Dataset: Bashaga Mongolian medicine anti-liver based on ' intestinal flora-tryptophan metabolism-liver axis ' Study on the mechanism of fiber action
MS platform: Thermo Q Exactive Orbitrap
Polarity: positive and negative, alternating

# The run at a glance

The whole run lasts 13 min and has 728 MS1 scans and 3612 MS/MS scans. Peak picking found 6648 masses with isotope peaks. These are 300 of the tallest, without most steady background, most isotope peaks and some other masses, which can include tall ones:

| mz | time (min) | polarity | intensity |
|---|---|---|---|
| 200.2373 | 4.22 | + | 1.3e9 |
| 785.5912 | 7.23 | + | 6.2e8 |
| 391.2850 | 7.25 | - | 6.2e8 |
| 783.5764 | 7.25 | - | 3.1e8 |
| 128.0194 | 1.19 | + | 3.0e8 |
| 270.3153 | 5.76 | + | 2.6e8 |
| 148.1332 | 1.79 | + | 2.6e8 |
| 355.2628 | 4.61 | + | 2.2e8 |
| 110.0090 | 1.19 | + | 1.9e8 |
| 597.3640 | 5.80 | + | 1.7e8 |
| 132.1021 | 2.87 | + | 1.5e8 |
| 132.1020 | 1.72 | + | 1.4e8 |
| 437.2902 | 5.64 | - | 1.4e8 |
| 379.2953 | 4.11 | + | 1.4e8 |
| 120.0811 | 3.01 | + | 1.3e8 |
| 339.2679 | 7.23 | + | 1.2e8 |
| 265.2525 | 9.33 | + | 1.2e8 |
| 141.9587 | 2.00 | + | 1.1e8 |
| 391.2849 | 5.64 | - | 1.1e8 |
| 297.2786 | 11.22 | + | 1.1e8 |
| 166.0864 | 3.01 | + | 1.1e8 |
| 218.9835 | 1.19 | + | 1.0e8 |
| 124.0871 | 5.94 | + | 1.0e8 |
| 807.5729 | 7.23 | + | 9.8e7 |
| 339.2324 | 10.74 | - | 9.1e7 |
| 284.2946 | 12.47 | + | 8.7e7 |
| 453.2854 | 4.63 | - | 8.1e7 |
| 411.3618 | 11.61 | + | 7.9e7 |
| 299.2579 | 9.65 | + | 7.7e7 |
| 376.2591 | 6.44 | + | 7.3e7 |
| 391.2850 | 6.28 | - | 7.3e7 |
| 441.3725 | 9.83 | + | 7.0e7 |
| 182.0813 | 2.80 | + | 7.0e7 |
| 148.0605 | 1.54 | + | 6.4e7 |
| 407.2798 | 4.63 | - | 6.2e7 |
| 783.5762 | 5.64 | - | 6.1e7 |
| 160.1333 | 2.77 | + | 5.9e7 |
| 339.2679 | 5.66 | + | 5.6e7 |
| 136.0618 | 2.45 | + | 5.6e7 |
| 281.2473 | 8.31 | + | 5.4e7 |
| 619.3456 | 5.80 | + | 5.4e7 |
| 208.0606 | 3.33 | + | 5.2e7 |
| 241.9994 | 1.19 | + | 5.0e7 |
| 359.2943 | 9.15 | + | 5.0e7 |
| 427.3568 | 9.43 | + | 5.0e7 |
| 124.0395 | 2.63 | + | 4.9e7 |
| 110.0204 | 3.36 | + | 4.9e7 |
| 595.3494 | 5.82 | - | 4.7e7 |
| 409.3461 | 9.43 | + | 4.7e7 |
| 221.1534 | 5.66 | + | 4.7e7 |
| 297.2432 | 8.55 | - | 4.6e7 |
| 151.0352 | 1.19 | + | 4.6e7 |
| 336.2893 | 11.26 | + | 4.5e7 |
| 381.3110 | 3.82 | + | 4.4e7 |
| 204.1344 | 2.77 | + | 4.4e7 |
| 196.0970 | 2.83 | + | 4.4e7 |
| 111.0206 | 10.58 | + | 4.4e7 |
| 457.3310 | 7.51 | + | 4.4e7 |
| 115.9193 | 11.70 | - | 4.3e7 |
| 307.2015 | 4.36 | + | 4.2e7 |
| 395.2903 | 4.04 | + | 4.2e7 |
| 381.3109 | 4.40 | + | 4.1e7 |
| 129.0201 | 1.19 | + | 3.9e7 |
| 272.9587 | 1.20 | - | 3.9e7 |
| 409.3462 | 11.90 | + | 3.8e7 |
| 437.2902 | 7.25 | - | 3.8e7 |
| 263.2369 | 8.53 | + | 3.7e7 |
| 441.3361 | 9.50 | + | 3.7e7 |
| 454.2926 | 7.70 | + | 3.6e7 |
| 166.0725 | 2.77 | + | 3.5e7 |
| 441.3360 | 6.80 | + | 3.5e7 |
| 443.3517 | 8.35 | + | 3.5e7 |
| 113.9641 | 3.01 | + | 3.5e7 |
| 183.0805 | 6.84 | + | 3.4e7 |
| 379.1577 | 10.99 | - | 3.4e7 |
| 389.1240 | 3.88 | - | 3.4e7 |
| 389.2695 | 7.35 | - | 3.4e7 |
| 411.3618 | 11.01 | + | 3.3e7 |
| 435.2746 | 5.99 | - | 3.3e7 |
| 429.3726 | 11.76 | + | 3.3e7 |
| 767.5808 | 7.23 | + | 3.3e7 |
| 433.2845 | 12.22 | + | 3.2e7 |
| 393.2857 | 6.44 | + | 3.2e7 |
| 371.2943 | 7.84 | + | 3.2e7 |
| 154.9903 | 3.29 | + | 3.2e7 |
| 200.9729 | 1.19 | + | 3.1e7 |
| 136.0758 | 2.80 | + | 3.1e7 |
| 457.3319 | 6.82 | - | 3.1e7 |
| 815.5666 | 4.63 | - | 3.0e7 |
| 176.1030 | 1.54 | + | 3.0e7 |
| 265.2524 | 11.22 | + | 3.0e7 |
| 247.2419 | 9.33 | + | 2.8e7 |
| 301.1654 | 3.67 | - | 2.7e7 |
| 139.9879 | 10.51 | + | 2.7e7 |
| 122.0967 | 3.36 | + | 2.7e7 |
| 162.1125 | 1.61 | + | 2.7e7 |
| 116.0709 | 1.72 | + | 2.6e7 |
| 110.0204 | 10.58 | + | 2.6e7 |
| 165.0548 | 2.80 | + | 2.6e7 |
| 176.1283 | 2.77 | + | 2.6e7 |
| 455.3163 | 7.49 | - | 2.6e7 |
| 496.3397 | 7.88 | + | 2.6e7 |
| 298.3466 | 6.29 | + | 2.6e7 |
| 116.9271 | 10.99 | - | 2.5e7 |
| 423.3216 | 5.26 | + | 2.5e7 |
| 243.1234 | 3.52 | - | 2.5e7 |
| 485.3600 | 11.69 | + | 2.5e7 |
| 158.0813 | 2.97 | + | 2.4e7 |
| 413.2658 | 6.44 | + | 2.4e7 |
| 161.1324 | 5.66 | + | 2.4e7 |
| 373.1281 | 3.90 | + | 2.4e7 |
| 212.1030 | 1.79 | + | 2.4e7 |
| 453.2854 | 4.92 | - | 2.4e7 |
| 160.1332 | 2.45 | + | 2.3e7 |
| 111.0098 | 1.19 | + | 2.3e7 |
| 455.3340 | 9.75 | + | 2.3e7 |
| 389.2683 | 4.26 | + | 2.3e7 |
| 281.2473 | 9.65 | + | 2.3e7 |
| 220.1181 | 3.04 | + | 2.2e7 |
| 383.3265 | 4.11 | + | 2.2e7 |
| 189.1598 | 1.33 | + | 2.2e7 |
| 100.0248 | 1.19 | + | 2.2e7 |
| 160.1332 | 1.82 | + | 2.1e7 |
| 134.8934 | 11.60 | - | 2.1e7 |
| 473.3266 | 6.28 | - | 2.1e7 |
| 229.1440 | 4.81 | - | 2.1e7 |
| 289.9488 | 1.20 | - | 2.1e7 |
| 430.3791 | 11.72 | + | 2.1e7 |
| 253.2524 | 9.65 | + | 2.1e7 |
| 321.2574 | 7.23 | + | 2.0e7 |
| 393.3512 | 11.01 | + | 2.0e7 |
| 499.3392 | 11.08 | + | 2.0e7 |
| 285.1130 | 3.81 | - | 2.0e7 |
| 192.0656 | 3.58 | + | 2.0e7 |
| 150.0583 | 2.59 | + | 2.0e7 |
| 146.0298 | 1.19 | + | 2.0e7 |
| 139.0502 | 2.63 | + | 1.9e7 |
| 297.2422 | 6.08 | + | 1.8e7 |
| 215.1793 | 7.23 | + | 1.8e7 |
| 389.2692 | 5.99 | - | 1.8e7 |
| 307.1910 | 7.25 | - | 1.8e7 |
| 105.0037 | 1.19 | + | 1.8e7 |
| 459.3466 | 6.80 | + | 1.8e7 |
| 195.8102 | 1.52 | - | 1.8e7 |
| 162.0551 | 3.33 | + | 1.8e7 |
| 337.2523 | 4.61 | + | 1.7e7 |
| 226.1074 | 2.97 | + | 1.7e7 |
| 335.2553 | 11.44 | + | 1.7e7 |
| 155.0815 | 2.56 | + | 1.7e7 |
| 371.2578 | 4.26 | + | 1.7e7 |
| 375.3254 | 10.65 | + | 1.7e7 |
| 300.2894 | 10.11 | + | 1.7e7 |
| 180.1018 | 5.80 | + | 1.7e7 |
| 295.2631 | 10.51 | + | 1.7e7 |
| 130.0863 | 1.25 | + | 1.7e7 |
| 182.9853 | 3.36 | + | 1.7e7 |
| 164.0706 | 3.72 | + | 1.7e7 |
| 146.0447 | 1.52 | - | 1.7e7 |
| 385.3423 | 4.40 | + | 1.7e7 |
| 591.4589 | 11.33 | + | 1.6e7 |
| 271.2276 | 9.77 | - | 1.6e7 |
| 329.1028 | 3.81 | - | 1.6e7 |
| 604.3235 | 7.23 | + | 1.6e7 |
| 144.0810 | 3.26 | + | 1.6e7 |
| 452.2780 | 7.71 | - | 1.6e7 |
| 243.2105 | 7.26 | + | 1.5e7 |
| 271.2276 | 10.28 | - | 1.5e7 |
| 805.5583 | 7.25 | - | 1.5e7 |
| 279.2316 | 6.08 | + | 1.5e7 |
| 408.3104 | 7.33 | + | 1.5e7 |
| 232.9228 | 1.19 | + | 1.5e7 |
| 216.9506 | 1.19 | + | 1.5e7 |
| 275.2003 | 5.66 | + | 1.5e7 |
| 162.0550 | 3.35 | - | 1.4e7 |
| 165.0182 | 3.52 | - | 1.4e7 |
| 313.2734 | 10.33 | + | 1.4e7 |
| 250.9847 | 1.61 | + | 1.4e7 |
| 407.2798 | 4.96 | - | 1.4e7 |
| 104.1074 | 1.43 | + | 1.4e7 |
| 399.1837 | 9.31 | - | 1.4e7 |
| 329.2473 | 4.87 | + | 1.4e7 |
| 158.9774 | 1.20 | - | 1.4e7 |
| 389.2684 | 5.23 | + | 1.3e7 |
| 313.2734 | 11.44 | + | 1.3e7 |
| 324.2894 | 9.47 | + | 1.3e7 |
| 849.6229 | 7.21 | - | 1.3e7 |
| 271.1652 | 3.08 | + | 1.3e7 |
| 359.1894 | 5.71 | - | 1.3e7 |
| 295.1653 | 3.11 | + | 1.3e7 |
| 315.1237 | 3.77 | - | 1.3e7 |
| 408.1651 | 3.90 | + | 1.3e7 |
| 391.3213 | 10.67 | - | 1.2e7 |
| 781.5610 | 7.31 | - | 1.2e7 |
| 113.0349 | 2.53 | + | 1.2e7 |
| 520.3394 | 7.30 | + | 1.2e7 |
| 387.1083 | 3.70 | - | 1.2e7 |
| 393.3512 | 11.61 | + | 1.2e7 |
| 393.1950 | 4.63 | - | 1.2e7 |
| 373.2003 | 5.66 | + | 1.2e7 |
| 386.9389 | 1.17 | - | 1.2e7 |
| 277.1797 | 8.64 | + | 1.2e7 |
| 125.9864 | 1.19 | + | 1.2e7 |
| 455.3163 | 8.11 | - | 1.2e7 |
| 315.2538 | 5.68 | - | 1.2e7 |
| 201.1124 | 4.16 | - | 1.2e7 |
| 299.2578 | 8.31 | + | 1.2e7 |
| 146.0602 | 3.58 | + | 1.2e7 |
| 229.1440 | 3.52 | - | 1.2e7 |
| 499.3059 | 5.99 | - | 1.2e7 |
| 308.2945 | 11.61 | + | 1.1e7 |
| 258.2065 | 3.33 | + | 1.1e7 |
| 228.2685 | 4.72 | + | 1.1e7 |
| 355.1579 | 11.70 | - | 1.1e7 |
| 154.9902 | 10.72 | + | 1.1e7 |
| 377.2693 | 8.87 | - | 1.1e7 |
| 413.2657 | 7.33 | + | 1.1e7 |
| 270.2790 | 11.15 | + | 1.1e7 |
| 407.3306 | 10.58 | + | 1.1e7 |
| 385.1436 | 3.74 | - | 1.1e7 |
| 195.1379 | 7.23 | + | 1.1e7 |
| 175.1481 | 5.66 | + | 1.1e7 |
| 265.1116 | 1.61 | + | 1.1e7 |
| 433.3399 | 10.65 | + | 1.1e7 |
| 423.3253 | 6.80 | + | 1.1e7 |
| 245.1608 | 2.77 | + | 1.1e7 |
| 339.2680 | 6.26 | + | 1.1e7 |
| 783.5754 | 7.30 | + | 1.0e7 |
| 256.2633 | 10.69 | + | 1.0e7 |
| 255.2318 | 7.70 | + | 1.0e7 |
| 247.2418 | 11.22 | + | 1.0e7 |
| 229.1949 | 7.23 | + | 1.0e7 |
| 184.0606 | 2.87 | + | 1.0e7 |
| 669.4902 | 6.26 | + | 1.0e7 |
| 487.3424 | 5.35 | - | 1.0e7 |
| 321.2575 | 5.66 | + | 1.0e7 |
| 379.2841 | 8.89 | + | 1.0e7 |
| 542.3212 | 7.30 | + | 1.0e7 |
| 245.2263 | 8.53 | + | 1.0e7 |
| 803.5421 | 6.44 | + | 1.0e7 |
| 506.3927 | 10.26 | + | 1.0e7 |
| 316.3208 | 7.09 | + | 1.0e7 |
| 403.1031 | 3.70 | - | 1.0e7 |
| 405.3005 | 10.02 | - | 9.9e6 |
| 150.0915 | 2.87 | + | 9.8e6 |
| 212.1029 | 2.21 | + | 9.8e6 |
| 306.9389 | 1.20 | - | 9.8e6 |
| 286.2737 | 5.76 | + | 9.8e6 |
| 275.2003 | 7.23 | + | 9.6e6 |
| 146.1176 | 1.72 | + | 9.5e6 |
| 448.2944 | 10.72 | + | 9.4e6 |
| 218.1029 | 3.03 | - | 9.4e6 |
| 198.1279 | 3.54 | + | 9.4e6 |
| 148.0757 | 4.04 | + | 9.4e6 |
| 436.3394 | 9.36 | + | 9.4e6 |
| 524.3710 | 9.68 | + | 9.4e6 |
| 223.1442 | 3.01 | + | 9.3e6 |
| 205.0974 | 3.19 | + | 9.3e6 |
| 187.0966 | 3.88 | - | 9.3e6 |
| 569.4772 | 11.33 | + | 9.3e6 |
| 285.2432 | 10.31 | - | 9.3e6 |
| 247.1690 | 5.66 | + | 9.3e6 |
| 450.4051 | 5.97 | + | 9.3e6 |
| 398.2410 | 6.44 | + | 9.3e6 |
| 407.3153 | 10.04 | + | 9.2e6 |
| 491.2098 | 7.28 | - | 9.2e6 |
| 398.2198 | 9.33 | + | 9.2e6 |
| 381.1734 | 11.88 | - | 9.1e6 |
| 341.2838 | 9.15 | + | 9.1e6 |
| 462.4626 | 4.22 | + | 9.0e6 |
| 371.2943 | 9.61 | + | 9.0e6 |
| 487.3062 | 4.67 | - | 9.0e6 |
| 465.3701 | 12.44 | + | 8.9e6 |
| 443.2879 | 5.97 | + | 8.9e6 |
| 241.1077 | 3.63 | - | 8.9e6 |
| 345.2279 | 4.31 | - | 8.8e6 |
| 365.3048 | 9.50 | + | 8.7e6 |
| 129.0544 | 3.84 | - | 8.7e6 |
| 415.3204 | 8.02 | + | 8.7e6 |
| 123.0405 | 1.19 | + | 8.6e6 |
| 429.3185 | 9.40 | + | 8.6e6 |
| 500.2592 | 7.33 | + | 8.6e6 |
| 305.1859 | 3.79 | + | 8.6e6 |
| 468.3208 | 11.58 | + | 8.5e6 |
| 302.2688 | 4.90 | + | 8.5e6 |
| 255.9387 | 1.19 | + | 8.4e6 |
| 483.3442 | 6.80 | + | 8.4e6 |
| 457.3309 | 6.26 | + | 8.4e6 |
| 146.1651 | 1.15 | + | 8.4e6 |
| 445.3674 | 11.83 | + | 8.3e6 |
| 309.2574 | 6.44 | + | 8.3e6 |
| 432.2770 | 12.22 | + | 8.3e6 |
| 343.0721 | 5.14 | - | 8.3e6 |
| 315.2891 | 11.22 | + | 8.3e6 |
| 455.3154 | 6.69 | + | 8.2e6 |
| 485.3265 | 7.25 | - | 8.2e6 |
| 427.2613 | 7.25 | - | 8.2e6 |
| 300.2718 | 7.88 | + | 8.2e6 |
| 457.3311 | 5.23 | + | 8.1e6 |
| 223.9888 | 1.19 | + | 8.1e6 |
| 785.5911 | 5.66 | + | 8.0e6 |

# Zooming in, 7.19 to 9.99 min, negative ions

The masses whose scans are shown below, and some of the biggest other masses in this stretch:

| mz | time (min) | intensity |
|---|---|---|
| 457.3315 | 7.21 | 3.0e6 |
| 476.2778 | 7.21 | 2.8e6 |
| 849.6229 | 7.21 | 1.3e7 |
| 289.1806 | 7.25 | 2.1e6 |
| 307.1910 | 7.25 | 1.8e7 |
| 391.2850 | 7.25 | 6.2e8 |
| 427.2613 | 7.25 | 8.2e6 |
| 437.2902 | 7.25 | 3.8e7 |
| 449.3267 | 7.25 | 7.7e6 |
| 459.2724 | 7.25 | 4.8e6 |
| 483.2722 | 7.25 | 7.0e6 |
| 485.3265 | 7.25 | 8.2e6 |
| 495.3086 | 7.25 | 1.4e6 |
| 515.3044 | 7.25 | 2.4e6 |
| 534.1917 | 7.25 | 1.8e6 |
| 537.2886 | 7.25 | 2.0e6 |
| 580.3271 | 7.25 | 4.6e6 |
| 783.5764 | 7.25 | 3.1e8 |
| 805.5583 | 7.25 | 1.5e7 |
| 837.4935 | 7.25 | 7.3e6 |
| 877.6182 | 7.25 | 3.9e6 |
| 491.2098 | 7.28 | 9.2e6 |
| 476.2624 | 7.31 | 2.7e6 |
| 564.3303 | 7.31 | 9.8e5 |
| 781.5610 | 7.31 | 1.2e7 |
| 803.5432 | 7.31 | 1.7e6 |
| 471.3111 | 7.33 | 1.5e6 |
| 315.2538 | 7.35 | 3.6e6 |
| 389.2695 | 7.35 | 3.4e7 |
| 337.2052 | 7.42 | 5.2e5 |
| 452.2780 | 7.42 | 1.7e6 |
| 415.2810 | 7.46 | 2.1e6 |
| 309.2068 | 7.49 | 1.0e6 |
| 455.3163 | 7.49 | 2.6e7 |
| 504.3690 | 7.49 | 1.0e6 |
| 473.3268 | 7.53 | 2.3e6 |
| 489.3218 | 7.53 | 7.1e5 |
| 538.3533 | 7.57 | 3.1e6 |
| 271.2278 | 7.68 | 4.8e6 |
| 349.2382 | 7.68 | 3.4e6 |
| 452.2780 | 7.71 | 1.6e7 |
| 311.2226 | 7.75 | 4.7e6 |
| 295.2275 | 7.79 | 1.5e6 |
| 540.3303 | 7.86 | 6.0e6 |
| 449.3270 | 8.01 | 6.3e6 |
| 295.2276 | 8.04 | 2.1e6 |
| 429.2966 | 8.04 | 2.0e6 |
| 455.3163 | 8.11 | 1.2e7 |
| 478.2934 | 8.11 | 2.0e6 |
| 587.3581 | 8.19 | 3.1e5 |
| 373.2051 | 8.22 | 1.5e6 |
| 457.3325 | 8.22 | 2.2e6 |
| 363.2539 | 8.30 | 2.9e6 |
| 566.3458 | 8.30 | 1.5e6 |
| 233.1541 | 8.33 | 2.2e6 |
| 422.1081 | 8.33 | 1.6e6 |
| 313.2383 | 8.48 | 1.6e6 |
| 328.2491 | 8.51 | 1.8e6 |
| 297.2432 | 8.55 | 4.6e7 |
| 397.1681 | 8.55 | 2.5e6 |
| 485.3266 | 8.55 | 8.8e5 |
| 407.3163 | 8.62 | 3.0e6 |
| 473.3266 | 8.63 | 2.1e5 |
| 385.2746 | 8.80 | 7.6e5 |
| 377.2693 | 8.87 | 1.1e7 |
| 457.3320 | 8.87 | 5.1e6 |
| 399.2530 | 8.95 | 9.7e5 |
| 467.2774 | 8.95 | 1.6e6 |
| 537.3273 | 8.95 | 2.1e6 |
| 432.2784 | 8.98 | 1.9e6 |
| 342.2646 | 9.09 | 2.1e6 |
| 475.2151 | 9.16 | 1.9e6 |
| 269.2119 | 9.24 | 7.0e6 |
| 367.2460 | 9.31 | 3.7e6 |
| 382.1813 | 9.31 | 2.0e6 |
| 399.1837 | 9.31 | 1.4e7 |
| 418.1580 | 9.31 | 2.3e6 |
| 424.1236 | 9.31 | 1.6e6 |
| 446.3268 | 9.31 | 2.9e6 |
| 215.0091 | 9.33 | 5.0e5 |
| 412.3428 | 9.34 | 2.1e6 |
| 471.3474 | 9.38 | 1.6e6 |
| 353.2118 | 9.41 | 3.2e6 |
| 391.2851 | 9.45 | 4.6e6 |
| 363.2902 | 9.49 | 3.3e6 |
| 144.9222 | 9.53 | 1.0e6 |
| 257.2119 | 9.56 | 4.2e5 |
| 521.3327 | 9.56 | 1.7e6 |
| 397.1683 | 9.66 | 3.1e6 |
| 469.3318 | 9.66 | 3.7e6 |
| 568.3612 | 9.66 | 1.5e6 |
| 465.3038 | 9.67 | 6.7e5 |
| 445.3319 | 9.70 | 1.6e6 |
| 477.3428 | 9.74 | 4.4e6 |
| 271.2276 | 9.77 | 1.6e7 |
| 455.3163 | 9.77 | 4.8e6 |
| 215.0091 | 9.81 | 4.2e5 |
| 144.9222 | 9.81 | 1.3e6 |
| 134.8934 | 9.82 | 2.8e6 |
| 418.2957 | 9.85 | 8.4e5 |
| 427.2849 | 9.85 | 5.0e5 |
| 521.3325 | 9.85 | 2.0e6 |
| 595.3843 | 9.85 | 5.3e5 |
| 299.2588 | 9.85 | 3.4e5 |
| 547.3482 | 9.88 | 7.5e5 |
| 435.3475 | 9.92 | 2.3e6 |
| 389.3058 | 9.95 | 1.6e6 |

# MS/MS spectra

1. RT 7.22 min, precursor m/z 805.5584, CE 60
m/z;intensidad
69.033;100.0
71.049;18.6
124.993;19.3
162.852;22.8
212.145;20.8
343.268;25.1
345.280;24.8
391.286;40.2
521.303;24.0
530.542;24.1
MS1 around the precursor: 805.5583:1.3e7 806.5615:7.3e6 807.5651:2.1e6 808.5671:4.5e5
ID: Composition C48H78NaO8-; not identified further. Another ion of the same compound would help confirm this. (p = 0.93).
Annotated peaks: 391.286 C22H40NaO4-; 69.033 C2H6NaO-

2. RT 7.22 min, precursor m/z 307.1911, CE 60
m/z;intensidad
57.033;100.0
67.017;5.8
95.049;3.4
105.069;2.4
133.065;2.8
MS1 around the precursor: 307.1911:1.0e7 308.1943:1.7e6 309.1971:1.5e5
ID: Best ion formula, uncertain: C18H27O4-. A better scan would help confirm this.

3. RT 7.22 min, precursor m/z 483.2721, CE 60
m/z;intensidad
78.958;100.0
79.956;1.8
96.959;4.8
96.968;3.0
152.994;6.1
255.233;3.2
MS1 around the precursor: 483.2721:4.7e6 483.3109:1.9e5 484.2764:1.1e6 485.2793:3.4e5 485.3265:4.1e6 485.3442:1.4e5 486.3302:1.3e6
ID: Best ion formula, uncertain: C22H44O9P-. A better scan would help confirm this. Some main peaks are unassigned, so the spectrum may be mixed.

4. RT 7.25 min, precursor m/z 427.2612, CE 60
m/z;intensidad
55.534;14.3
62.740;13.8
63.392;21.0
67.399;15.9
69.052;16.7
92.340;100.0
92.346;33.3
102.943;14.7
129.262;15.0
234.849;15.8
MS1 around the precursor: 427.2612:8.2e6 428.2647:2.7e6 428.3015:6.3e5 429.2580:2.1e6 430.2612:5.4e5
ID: Composition C24H40ClO4-; not identified further. Another ion of the same compound would help confirm this. Some main peaks are unassigned, so the spectrum may be mixed.

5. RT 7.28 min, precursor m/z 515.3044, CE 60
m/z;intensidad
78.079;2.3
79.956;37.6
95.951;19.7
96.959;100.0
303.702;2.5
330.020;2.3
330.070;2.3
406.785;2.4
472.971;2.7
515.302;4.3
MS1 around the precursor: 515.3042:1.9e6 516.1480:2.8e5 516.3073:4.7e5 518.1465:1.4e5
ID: C27H47O7S-; most likely C27H48O7S as [M-H]-. No structure assigned.

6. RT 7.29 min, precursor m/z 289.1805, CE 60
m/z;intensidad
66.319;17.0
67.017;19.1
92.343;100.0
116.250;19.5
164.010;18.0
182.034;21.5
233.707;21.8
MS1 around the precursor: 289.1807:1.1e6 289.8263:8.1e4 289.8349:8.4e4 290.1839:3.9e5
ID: Best ion formula, uncertain: C18H25O3-. A better scan would help confirm this. Some main peaks are unassigned, so the spectrum may be mixed.

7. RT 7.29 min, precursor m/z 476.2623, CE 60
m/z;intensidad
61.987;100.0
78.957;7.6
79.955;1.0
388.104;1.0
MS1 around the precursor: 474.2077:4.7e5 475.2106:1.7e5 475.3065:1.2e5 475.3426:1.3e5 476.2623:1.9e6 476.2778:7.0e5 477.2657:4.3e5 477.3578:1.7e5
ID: Best ion formula, uncertain: C24H39NNaO7-. Another ion of the same compound would help confirm this.

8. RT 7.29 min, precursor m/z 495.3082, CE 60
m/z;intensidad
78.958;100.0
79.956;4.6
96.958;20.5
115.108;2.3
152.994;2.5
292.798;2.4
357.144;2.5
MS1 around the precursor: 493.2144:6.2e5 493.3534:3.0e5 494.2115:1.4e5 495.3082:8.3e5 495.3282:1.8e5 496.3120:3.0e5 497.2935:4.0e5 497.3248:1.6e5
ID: Best ion formula, uncertain: C29H44NaO5-. Another ion of the same compound would help confirm this. Some main peaks are unassigned, so the spectrum may be mixed.

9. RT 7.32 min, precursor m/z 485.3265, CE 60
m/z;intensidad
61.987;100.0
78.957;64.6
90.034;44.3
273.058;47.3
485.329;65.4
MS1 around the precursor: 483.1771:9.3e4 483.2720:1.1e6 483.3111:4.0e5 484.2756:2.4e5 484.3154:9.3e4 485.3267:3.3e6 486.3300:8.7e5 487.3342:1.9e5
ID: Best ion formula, uncertain: C30H45O5-. A better scan would help confirm this. Some main peaks are unassigned, so the spectrum may be mixed.

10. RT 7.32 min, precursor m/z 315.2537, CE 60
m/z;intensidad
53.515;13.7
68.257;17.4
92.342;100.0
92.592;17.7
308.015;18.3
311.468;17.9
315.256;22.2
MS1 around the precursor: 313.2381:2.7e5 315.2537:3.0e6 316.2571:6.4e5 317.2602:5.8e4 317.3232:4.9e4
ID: Best ion formula, uncertain: C18H35O4-. A better scan would help confirm this. Some main peaks are unassigned, so the spectrum may be mixed.

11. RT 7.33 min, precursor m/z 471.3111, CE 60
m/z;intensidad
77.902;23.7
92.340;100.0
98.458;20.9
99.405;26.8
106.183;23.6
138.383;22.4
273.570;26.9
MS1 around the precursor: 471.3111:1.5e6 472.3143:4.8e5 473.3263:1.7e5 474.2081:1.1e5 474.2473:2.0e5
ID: Best ion formula, uncertain: C29H43O5-. A better scan would help confirm this. Some main peaks are unassigned, so the spectrum may be mixed.

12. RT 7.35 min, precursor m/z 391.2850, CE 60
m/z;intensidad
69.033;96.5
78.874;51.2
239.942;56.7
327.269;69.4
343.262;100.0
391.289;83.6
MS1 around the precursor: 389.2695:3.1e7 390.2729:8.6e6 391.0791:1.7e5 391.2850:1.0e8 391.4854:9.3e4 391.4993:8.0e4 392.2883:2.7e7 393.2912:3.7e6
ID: Elutes with scan 4, and the two masses fit one molecule, C24H40O4, as [M+Cl]- there and [M-H]- here. So this ion is probably C24H39O4-.

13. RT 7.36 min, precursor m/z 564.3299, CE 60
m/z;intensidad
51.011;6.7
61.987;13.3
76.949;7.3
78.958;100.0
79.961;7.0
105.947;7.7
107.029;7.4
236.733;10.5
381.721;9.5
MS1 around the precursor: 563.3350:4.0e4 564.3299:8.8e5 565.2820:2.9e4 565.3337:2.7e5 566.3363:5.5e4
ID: Best ion formula, uncertain: C27H51NO9P-.

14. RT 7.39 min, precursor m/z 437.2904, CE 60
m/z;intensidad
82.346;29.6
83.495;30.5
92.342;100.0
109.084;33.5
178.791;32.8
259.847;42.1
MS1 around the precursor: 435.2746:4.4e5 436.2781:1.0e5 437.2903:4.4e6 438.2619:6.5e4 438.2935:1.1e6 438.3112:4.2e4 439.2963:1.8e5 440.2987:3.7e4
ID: Elutes with scan 4, and the two masses fit one molecule, C24H40O4, as [M+Cl]- there and [M+HCOO]- here. The ion is then C25H41O6-.

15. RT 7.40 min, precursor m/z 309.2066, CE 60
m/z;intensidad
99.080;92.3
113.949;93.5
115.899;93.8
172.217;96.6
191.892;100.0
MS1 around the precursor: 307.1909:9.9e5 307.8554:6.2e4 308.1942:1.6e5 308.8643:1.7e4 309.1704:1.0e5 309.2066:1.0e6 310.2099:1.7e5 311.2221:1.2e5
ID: Best ion formula, uncertain: C18H29O4-. A better scan would help confirm this. Some main peaks are unassigned, so the spectrum may be mixed.

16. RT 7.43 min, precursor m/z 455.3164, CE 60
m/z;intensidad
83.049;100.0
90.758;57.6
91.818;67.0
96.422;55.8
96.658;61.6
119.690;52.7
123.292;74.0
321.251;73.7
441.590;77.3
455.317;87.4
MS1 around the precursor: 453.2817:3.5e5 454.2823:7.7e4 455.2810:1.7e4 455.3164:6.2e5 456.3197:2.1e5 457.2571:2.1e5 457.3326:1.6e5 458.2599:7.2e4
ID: Best ion formula, uncertain: C29H43O4-. A better scan would help confirm this. Some main peaks are unassigned, so the spectrum may be mixed.

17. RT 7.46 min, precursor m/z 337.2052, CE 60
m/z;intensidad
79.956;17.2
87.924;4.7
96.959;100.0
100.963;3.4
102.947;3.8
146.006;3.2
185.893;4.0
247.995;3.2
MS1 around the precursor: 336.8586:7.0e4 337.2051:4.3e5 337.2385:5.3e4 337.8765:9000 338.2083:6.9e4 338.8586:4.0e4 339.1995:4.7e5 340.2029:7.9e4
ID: Composition C16H33O5S-; not identified further. A better scan would help confirm this. Some main peaks are unassigned, so the spectrum may be mixed.

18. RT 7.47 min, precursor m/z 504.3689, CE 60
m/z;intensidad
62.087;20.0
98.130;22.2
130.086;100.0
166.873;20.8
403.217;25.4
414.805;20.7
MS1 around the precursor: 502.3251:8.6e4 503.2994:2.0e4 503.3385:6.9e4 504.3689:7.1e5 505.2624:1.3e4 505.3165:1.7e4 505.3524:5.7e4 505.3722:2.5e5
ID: Best ion formula, uncertain: C30H50NO5-. A better scan would help confirm this. Some main peaks are unassigned, so the spectrum may be mixed.

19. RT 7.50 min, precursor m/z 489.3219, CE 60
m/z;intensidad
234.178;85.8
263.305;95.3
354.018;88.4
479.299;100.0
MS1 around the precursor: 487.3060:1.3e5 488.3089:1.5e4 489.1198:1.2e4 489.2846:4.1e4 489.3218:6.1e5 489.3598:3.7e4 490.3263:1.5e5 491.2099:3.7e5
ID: Best ion formula, uncertain: C29H45O6-. Another ion of the same compound would help confirm this. Some main peaks are unassigned, so the spectrum may be mixed.

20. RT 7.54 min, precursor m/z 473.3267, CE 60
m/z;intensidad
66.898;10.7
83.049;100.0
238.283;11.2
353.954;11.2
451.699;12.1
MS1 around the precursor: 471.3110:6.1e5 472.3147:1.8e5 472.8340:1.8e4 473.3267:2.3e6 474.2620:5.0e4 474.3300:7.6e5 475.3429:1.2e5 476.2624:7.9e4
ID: Best ion formula, uncertain: C29H45O5-. Some main peaks are unassigned, so the spectrum may be mixed.

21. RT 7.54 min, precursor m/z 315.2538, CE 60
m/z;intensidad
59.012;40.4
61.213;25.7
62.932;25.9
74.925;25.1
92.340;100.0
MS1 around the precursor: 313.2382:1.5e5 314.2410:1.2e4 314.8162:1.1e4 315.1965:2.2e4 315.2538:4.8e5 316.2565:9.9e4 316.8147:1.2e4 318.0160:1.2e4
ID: Best ion formula, uncertain: C18H35O4-. Some main peaks are unassigned, so the spectrum may be mixed.

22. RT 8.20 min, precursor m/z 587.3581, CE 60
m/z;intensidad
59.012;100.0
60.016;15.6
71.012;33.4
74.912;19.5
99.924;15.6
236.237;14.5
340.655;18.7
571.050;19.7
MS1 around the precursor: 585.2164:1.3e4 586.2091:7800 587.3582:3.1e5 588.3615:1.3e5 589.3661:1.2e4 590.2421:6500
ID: Best ion formula, uncertain: C34H51O8-. Some main peaks are unassigned, so the spectrum may be mixed.

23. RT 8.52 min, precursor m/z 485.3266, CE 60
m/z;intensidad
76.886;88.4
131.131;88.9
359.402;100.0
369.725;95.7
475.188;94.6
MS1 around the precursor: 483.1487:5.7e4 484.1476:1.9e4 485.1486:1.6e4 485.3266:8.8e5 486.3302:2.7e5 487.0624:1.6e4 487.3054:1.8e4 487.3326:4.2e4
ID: Best ion formula, uncertain: C30H45O5-. Some main peaks are unassigned, so the spectrum may be mixed.

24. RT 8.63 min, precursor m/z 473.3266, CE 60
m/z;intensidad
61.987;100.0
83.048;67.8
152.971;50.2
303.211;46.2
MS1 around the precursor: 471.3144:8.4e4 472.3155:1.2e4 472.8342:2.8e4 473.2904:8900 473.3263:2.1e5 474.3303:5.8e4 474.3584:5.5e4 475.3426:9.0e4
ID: Best ion formula, uncertain: C29H45O5-. A better scan would help confirm this. Some main peaks are unassigned, so the spectrum may be mixed.

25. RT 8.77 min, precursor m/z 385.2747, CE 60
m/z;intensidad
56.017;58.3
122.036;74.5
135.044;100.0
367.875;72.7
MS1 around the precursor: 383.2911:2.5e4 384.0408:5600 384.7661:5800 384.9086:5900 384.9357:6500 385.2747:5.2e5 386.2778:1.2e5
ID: Best ion formula, uncertain: C25H37O3-. Some main peaks are unassigned, so the spectrum may be mixed.

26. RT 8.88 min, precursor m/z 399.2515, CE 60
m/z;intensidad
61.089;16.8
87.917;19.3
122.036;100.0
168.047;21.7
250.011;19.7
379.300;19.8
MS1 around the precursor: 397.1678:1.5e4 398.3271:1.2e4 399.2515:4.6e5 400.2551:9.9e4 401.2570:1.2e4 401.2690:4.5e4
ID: Composition C23H36NaO4-; not identified further. Another ion of the same compound would help confirm this. (p = 0.90)

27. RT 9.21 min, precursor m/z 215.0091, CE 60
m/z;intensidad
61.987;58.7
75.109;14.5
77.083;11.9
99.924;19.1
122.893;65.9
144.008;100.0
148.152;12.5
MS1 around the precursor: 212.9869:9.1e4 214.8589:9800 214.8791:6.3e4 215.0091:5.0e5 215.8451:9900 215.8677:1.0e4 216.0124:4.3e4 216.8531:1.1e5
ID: Reads as inorganic or metal-containing ion. (p = 0.80)

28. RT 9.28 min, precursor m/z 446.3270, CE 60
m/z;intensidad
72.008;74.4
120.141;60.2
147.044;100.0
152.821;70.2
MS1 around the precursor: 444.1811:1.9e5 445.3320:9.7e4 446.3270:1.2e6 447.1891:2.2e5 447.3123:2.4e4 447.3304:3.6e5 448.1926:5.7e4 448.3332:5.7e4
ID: Best ion formula, uncertain: C27H44NO4-. Some main peaks are unassigned, so the spectrum may be mixed.

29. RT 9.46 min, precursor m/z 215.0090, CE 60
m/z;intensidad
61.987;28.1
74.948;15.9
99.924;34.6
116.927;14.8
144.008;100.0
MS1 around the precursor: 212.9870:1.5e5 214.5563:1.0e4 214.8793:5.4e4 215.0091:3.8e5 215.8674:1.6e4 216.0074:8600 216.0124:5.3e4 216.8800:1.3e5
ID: Reads as inorganic or metal-containing ion. (p = 0.80)

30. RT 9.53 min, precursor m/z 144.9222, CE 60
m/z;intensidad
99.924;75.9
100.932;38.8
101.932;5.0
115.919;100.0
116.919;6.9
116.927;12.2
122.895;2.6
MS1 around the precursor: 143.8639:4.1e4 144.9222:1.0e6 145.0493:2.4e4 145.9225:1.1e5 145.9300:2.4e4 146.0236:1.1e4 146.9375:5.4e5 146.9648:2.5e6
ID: Reads as inorganic or metal-containing ion. (p = 0.80)

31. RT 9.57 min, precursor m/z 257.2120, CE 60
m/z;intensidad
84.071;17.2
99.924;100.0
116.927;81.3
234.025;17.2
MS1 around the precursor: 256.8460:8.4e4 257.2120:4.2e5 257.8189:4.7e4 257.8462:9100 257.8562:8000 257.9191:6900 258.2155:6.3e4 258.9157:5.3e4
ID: Best ion formula, uncertain: C15H29O3-. Some main peaks are unassigned, so the spectrum may be mixed.

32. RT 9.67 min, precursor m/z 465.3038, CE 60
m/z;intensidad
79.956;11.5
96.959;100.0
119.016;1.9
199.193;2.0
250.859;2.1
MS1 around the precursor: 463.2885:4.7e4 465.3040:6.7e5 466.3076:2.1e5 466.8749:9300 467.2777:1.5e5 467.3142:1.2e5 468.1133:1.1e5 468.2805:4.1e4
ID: Composition C27H45O4S-; not identified further.

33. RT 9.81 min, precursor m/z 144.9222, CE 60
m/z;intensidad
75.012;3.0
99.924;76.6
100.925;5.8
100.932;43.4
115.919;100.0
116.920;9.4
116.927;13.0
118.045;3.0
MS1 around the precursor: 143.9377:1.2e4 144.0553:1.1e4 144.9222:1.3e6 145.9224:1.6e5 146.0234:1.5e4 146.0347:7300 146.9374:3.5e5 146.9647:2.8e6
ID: Reads as inorganic or metal-containing ion. (p = 0.80)

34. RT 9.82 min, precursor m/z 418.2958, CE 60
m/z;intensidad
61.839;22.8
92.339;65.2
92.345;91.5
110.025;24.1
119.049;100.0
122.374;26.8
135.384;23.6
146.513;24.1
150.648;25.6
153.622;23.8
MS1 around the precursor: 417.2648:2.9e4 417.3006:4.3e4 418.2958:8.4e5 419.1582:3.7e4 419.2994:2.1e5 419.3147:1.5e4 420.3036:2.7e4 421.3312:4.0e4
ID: Best ion formula, uncertain: C25H40NO4-. Some main peaks are unassigned, so the spectrum may be mixed.

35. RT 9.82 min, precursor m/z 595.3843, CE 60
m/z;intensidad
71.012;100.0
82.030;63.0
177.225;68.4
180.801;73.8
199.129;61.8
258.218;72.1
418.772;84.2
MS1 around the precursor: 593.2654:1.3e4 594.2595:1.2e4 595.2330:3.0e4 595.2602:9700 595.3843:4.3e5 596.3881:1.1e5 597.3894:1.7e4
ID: Best ion formula, uncertain: C33H55O9-. A better scan would help confirm this. Some main peaks are unassigned, so the spectrum may be mixed.

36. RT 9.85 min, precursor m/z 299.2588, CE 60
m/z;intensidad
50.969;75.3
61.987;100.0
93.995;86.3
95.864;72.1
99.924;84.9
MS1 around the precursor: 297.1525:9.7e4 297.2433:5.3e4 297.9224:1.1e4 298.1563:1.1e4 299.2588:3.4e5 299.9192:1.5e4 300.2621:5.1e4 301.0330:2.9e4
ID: Composition C18H35O3-; not identified further. Some main peaks are unassigned, so the spectrum may be mixed.

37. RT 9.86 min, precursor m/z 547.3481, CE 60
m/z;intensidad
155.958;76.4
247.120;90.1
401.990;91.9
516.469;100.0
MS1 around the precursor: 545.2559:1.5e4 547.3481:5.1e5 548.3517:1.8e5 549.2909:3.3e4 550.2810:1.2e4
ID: Best ion formula, uncertain: C28H51O10-. A better scan would help confirm this. Some main peaks are unassigned, so the spectrum may be mixed.

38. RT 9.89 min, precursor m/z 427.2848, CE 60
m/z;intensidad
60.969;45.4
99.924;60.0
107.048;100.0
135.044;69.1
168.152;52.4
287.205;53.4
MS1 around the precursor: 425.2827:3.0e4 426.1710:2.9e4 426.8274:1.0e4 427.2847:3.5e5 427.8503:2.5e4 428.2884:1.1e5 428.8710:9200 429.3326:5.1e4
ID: Best ion formula, uncertain: C27H39O4-. Some main peaks are unassigned, so the spectrum may be mixed.

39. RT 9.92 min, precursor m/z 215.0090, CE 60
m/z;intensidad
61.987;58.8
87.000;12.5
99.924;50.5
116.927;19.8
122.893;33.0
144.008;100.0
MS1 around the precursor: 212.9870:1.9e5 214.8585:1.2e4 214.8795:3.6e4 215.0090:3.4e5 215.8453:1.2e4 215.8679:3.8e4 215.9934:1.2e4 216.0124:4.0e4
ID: Reads as inorganic or metal-containing ion. (p = 0.80)

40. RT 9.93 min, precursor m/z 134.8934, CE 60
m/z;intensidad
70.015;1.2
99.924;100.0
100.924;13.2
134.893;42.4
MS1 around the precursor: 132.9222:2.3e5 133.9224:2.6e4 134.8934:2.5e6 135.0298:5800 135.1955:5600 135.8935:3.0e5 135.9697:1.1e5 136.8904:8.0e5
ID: Reads as inorganic or metal-containing ion. A better scan would help confirm this. (p = 0.78)

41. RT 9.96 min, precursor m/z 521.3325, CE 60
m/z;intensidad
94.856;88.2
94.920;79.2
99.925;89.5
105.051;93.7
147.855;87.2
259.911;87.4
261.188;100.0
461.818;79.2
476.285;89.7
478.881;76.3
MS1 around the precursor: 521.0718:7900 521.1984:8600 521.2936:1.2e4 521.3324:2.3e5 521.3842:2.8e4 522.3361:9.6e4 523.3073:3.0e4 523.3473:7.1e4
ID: Best ion formula, uncertain: C26H49O10-. A better scan would help confirm this. Some main peaks are unassigned, so the spectrum may be mixed.

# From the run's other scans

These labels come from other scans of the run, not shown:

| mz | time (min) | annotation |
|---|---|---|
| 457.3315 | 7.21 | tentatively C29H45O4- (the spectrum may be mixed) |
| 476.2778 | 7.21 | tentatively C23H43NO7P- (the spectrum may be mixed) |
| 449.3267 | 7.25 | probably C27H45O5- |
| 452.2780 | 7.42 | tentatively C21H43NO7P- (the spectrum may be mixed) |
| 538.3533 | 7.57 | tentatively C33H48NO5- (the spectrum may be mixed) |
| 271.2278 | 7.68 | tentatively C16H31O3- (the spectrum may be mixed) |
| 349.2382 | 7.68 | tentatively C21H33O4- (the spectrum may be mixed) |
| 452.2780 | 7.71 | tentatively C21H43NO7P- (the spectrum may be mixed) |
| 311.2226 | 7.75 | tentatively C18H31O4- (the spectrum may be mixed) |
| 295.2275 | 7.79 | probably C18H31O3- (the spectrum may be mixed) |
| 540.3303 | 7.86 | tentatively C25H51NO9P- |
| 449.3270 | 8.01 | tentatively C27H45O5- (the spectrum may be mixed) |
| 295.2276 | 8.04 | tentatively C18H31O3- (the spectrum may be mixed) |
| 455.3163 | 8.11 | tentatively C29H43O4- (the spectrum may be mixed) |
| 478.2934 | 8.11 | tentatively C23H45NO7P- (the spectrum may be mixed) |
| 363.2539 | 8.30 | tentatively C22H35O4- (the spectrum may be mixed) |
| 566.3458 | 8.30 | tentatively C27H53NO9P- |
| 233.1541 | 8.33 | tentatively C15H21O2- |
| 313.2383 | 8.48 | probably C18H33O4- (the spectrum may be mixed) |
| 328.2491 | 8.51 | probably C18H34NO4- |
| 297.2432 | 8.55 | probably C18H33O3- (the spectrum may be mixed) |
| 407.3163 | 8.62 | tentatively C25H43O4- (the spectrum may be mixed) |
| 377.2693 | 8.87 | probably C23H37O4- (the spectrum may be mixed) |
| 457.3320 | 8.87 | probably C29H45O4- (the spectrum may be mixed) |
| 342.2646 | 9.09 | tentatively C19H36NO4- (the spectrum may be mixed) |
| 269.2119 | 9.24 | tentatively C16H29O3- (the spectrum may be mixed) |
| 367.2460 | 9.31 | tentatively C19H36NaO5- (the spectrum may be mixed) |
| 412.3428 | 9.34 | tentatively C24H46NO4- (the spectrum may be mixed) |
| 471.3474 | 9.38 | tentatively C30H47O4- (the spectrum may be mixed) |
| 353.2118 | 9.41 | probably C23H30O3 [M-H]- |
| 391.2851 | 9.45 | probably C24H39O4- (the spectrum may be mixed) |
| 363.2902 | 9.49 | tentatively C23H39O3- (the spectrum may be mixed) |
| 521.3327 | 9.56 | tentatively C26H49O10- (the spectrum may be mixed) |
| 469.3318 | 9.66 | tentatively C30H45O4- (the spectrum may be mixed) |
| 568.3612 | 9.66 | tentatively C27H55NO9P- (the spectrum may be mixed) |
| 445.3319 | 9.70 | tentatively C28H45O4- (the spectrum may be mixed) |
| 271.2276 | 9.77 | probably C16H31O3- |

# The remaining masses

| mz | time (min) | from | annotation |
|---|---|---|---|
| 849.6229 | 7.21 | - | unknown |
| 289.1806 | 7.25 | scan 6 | tentatively C18H25O3- (the spectrum may be mixed) |
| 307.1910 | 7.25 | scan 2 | tentatively C18H27O4- |
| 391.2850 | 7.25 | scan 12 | probably C24H39O4-, which with 437.2902, 427.2613, 459.2724, 783.5764 and 805.5583 fits [M-H]- of C24H40O4 |
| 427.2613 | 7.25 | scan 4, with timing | probably [M+Cl]- of the molecule that gives 391.2850 (C24H40O4) |
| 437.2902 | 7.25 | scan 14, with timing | probably [M+HCOO]- of the molecule that gives 391.2850 (C24H40O4) |
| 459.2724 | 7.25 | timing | probably [M-H+HCOONa]- of the molecule that gives 391.2850 (C24H40O4) |
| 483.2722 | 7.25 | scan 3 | tentatively C22H44O9P- (the spectrum may be mixed) |
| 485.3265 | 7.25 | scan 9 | tentatively C30H45O5- (the spectrum may be mixed) |
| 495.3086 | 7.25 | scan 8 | tentatively C29H44NaO5- (the spectrum may be mixed) |
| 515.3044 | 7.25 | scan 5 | probably C27H48O7S [M-H]- |
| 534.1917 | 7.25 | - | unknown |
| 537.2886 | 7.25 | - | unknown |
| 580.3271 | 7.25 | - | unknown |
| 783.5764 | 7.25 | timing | probably [2M-H]- of the molecule that gives 391.2850 (C24H40O4) |
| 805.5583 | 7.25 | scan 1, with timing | probably [2M+Na-2H]- of the molecule that gives 391.2850 (C24H40O4) |
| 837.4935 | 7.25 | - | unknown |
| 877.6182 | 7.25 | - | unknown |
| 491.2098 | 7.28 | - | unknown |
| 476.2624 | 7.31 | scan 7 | tentatively C24H39NNaO7- |
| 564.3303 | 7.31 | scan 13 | tentatively C27H51NO9P- |
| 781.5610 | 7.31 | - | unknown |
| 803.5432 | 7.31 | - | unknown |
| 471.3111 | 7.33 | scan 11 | tentatively C29H43O5- (the spectrum may be mixed) |
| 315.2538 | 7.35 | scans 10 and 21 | tentatively C18H35O4- (the spectrum may be mixed) |
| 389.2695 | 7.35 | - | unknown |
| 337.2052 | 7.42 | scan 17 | probably C16H33O5S- (the spectrum may be mixed) |
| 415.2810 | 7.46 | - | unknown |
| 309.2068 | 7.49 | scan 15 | tentatively C18H29O4- (the spectrum may be mixed) |
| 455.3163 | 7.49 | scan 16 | tentatively C29H43O4- (the spectrum may be mixed) |
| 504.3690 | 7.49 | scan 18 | tentatively C30H50NO5- (the spectrum may be mixed) |
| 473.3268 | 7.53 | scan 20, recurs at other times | tentatively C29H45O5- (the spectrum may be mixed) (perhaps background, or a peak's tail) |
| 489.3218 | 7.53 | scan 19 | tentatively C29H45O6- (the spectrum may be mixed) |
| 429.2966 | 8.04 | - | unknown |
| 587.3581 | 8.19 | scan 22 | tentatively C34H51O8- (the spectrum may be mixed) |
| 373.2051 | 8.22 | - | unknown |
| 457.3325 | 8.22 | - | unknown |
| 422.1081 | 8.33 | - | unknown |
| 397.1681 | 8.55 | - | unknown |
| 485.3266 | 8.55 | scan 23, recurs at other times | tentatively C30H45O5- (the spectrum may be mixed) (perhaps background, or a peak's tail) |
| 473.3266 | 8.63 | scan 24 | tentatively C29H45O5- (the spectrum may be mixed) |
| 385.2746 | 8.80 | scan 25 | tentatively C25H37O3- (the spectrum may be mixed) |
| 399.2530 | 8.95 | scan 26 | probably C23H36NaO4- |
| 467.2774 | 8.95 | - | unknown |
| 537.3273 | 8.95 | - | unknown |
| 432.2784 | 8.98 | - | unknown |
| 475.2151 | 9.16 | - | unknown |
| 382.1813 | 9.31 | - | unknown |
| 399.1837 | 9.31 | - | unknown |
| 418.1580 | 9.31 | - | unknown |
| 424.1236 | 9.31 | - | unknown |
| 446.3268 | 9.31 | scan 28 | tentatively C27H44NO4- (the spectrum may be mixed) |
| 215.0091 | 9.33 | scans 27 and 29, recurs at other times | probably an inorganic or metal-containing ion (perhaps background, or a peak's tail) |
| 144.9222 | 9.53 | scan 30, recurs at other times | probably an inorganic or metal-containing ion (perhaps background, or a peak's tail) |
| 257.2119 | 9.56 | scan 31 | tentatively C15H29O3- (the spectrum may be mixed) |
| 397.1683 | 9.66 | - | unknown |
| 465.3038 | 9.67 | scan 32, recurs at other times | probably C27H45O4S- (perhaps background, or a peak's tail) |
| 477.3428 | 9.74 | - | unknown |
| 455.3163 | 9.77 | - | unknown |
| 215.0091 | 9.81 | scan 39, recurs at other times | probably an inorganic or metal-containing ion (perhaps background, or a peak's tail) |
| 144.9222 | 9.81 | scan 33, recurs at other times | probably an inorganic or metal-containing ion (perhaps background, or a peak's tail) |
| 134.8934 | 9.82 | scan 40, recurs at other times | probably an inorganic or metal-containing ion (perhaps background, or a peak's tail) |
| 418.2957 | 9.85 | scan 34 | tentatively C25H40NO4- (the spectrum may be mixed) |
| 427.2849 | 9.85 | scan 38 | tentatively C27H39O4- (the spectrum may be mixed) |
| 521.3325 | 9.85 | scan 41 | tentatively C26H49O10- (the spectrum may be mixed) |
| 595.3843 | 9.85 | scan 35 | tentatively C33H55O9- (the spectrum may be mixed) |
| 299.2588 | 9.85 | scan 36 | probably C18H35O3- (the spectrum may be mixed) |
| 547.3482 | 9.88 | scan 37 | tentatively C28H51O10- (the spectrum may be mixed) |
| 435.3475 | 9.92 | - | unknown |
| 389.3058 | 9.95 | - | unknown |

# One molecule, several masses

- At 7.25 min, 6 masses probably come from one molecule, C24H40O4: 391.2850 [M-H]-, 437.2902 [M+HCOO]-, 427.2613 [M+Cl]-, 459.2724 [M-H+HCOONa]-, 783.5764 [2M-H]- and 805.5583 [2M+Na-2H]-.